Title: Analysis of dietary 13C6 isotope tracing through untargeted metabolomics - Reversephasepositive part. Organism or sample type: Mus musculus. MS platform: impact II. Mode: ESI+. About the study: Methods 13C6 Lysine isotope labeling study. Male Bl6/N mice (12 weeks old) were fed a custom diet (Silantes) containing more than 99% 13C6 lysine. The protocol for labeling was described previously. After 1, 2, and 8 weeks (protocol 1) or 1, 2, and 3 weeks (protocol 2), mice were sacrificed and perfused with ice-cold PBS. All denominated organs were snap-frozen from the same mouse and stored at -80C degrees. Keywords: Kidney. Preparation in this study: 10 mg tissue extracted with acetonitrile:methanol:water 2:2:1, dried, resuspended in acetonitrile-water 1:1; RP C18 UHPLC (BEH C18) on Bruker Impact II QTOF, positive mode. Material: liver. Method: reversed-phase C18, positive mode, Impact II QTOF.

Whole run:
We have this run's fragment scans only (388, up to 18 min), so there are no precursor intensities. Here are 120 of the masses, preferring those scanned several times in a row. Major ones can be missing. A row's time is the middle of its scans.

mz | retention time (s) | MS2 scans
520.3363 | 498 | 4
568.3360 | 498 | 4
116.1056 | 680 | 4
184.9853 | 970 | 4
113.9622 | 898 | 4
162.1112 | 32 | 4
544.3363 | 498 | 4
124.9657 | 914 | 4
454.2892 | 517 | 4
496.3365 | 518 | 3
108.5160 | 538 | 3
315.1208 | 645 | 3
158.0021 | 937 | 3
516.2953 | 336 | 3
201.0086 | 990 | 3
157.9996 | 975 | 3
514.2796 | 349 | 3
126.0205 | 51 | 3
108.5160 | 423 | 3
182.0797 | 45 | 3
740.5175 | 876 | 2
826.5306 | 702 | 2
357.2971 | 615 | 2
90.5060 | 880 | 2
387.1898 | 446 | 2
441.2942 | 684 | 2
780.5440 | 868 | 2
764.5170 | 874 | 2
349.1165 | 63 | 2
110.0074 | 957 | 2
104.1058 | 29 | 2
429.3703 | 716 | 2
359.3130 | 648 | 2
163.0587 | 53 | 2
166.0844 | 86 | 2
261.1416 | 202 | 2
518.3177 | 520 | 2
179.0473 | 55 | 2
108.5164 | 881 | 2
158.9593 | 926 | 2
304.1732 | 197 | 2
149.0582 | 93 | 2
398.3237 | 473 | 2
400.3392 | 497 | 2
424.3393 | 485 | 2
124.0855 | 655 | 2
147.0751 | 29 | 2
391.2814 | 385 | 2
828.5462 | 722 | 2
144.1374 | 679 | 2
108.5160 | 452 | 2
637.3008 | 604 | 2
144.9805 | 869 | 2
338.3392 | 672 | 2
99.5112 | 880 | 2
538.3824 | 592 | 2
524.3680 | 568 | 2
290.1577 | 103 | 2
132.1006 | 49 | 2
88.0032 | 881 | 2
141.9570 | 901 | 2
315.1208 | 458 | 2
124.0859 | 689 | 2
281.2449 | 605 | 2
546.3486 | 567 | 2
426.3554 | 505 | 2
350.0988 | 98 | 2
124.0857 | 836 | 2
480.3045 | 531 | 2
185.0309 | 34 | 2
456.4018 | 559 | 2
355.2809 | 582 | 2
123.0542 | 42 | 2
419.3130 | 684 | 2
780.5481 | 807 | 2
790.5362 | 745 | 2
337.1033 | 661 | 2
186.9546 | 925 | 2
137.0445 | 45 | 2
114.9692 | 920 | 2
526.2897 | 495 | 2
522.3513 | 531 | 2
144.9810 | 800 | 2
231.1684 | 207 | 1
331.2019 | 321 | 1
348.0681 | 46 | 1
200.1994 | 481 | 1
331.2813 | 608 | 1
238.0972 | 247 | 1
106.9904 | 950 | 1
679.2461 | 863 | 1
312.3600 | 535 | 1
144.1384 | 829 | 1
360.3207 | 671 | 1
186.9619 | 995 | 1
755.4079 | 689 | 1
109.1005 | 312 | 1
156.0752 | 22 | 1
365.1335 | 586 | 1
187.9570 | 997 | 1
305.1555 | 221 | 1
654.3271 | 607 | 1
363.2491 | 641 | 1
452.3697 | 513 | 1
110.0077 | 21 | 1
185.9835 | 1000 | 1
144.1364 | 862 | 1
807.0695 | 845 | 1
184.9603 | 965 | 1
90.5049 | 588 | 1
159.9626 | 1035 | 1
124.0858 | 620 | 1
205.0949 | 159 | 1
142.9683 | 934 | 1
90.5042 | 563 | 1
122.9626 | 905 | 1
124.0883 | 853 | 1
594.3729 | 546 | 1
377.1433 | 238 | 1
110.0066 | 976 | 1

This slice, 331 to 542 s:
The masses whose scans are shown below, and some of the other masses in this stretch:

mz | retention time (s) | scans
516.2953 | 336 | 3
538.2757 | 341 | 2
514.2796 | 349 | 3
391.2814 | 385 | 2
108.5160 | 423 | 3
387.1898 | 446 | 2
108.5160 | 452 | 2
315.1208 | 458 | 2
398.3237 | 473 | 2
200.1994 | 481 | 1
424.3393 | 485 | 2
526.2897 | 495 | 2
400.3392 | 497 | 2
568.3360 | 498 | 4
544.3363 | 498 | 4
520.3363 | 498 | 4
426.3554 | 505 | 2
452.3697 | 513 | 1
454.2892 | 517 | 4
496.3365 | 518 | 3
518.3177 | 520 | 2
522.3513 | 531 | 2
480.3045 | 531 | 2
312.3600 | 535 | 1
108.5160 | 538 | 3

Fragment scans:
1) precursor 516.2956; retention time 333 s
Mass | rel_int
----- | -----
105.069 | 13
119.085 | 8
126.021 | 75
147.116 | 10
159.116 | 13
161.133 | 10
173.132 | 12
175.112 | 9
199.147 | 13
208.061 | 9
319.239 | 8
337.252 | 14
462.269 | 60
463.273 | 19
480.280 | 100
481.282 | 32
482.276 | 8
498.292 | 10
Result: Tentatively taurohyocholic acid, CC(CCC(=O)NCCS(=O)(=O)O)C1CCC2C3C(O)C(O)C4CC(O)CCC4(C)C3CCC12C (C26H45NO7S, [M+H]+).

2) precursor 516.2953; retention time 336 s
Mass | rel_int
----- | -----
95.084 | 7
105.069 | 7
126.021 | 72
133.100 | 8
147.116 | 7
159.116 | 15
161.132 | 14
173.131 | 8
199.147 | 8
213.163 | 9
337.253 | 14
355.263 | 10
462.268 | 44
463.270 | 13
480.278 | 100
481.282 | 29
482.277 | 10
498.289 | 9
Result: Tentatively taurohyocholic acid, CC(CCC(=O)NCCS(=O)(=O)O)C1CCC2C3C(O)C(O)C4CC(O)CCC4(C)C3CCC12C (C26H45NO7S, [M+H]+).

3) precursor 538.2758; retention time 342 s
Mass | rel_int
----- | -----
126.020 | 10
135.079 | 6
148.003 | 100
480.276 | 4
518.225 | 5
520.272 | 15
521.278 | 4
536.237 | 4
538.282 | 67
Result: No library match. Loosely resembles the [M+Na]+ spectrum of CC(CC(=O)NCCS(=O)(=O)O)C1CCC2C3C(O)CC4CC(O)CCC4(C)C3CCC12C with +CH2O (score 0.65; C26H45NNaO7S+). Formula: undetermined.

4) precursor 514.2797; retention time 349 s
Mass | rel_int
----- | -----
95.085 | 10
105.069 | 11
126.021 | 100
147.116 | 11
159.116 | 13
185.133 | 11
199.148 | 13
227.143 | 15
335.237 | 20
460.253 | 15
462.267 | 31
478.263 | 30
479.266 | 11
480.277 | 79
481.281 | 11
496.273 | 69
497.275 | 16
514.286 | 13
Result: Ion formula probably C26H44NO7S+.

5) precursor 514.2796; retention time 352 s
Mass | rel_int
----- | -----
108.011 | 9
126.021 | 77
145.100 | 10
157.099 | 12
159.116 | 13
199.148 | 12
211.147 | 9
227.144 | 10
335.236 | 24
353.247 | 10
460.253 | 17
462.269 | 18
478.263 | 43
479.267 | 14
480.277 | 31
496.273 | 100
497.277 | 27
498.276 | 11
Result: Ion C26H44NO7S+, likely [M+H]+ of C26H43NO7S; structure open.

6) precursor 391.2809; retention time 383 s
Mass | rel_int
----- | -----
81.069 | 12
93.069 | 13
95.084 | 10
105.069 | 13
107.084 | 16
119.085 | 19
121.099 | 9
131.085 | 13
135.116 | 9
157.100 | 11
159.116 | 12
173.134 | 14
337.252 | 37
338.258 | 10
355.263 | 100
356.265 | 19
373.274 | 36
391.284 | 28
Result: Composition C24H39O4+; not identified further.

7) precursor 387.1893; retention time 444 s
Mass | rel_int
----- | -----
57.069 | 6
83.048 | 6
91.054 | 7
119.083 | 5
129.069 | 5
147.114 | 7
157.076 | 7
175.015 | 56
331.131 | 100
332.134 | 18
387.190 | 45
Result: Ion formula probably C19H32O6P+.

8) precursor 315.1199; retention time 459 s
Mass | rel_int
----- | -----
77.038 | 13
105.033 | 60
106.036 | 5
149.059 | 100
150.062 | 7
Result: Likely Diethylene glycol dibenzoate, O=C(OCCOCCOC(=O)c1ccccc1)c1ccccc1 or a close isomer (C18H18O5, [M+H]+). Confidence 0.88.
Annotated peaks: 149.059 C9H9O2+; 105.033 C7H5O+; 77.038 C6H5+
Ranked candidates for C18H18O5 [M+H]+: Diethylene glycol dibenzoate, O=C(OCCOCCOC(=O)c1ccccc1)c1ccccc1, p=42%; something else, p=58%

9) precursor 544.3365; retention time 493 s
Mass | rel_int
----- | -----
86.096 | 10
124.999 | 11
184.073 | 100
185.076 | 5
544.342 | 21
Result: A weak lead: LPC 20:4, C28H50NO7P, [M+H]+. Confidence 0.53.
Annotated peaks: 544.342 precursor; 184.073 C5H15NO4P+; 124.999 C2H6O4P+; 86.096 C5H12N+

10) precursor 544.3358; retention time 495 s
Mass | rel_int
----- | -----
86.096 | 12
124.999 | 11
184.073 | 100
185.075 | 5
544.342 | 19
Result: A weak lead: LPC 20:4, C28H50NO7P, [M+H]+. Confidence 0.53.
Annotated peaks: 544.342 precursor; 184.073 C5H15NO4P+; 124.999 C2H6O4P+; 86.096 C5H12N+

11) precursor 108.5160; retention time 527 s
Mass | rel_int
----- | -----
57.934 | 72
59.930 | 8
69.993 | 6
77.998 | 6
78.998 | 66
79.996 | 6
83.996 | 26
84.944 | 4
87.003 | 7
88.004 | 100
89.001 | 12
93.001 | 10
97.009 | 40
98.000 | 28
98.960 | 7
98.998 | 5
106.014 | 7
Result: Reads as inorganic or metal-containing ion. This scan alone may not settle the call. Confidence 0.62.

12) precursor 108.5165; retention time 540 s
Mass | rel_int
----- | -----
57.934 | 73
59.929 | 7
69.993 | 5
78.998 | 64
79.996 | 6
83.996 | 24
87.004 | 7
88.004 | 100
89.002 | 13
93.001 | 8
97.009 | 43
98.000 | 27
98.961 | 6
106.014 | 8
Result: Reads as inorganic or metal-containing ion. This scan alone may not settle the call. Confidence 0.76.

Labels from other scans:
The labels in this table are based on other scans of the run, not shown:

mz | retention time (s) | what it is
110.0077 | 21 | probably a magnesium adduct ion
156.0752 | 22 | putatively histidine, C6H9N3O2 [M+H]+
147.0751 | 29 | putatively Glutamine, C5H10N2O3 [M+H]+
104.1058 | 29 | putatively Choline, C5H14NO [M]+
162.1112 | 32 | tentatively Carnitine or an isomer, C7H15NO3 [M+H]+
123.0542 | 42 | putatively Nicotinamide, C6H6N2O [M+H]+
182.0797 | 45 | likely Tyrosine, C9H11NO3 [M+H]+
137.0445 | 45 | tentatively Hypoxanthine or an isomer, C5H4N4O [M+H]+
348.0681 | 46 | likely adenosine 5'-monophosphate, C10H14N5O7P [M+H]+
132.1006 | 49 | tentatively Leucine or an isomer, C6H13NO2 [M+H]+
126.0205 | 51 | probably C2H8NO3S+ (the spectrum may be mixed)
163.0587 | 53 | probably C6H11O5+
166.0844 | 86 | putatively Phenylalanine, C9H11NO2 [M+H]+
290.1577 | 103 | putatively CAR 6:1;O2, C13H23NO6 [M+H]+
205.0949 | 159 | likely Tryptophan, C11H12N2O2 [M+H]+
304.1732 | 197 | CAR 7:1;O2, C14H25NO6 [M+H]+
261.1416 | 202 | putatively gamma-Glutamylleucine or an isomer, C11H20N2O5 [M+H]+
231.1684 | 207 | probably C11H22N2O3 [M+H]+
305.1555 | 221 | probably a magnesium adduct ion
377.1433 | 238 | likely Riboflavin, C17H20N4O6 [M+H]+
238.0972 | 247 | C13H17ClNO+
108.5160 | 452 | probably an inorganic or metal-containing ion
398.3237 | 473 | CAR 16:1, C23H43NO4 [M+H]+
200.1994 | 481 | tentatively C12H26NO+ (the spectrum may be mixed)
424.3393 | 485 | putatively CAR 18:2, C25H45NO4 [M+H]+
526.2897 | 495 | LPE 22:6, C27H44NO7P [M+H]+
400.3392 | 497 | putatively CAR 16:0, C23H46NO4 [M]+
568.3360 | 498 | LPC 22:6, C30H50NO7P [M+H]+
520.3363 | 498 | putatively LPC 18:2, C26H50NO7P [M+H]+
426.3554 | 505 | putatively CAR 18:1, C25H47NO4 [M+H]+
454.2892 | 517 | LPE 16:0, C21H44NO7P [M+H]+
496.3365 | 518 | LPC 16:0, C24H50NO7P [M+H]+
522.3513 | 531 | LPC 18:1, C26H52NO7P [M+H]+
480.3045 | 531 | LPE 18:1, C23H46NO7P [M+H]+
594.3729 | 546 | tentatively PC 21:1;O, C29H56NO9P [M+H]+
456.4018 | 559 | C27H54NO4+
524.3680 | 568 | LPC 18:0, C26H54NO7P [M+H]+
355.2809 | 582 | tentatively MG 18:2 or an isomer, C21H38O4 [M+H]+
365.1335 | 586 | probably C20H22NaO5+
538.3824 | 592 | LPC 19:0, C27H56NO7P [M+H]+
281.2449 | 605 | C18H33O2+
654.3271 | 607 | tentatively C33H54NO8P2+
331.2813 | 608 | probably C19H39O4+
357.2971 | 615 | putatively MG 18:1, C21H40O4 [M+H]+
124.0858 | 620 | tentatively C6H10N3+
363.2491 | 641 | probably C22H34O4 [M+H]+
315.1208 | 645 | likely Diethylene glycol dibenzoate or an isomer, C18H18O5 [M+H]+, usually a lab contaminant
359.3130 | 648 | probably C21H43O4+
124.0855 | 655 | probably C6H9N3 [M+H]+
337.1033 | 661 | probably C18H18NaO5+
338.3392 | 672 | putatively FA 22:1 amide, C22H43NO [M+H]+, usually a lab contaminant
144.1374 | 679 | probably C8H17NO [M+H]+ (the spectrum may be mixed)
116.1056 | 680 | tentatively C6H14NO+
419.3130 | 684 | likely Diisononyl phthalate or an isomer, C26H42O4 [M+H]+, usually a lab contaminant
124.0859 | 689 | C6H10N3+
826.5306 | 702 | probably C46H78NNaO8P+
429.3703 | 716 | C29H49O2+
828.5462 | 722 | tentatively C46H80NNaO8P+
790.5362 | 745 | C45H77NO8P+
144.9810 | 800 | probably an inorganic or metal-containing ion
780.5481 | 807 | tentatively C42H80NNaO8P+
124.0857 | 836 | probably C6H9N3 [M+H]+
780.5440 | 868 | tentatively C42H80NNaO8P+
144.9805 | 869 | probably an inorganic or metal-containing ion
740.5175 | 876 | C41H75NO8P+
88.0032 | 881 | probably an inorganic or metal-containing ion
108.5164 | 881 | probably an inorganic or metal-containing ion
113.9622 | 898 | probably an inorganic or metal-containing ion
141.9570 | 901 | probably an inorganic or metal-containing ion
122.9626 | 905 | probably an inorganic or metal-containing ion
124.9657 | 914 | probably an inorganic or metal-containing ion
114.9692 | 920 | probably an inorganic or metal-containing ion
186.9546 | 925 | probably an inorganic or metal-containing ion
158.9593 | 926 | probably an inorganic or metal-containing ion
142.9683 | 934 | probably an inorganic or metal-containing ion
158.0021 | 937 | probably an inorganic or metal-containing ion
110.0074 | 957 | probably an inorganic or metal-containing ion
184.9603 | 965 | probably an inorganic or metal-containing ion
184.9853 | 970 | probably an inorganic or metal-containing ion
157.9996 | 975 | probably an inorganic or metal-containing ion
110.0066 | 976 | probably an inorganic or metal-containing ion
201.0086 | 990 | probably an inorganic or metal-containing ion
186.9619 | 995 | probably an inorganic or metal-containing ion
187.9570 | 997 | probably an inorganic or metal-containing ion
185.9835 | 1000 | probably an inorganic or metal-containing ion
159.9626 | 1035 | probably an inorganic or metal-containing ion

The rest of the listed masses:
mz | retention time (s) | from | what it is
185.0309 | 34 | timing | probably [M+K]+ of the molecule that gives 147.0751 (putatively Glutamine)
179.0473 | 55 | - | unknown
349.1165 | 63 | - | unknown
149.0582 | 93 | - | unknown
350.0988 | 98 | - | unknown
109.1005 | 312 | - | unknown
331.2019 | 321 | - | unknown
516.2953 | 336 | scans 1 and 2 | tentatively taurohyocholic acid, C26H45NO7S [M+H]+
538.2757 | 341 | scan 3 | unknown
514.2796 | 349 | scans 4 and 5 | probably C26H43NO7S [M+H]+
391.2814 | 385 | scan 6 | probably C24H39O4+
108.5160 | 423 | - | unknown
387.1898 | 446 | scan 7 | tentatively C19H32O6P+
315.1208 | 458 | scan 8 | likely Diethylene glycol dibenzoate or an isomer, C18H18O5 [M+H]+, usually a lab contaminant
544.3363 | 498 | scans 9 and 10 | tentatively LPC 20:4, C28H50NO7P [M+H]+
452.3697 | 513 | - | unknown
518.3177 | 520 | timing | probably [M+Na]+ of the molecule that gives 496.3365 (LPC 16:0)
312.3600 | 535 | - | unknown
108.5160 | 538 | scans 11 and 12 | probably an inorganic or metal-containing ion
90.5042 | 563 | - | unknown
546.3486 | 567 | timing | probably [M+Na]+ of the molecule that gives 524.3680 (LPC 18:0)
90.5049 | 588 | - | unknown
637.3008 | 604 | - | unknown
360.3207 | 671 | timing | probably [M+Na]+ of the molecule that gives 338.3392 (putatively FA 22:1 amide), usually a lab contaminant
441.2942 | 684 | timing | probably [M+Na]+ of the molecule that gives 419.3130 (likely Diisononyl phthalate or an isomer), usually a lab contaminant
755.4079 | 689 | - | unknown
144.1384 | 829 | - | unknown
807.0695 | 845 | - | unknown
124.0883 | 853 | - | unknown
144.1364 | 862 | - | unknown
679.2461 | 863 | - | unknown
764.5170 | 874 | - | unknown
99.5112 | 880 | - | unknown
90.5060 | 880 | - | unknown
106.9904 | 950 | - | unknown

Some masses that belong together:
- At 29 s, 2 masses probably come from one molecule, putatively Glutamine (C5H10N2O3): 147.0751 [M+H]+ and 185.0309 [M+K]+.
- At 518 s, 2 masses probably come from one molecule, LPC 16:0 (C24H50NO7P): 496.3365 [M+H]+ and 518.3177 [M+Na]+.
- At 568 s, 2 masses probably come from one molecule, LPC 18:0 (C26H54NO7P): 524.3680 [M+H]+ and 546.3486 [M+Na]+.
- At 672 s, 2 masses probably come from one molecule, putatively FA 22:1 amide (C22H43NO), usually a lab contaminant: 338.3392 [M+H]+ and 360.3207 [M+Na]+.
- At 684 s, 2 masses probably come from one molecule, likely Diisononyl phthalate or an isomer (C26H42O4), usually a lab contaminant: 419.3130 [M+H]+ and 441.2942 [M+Na]+.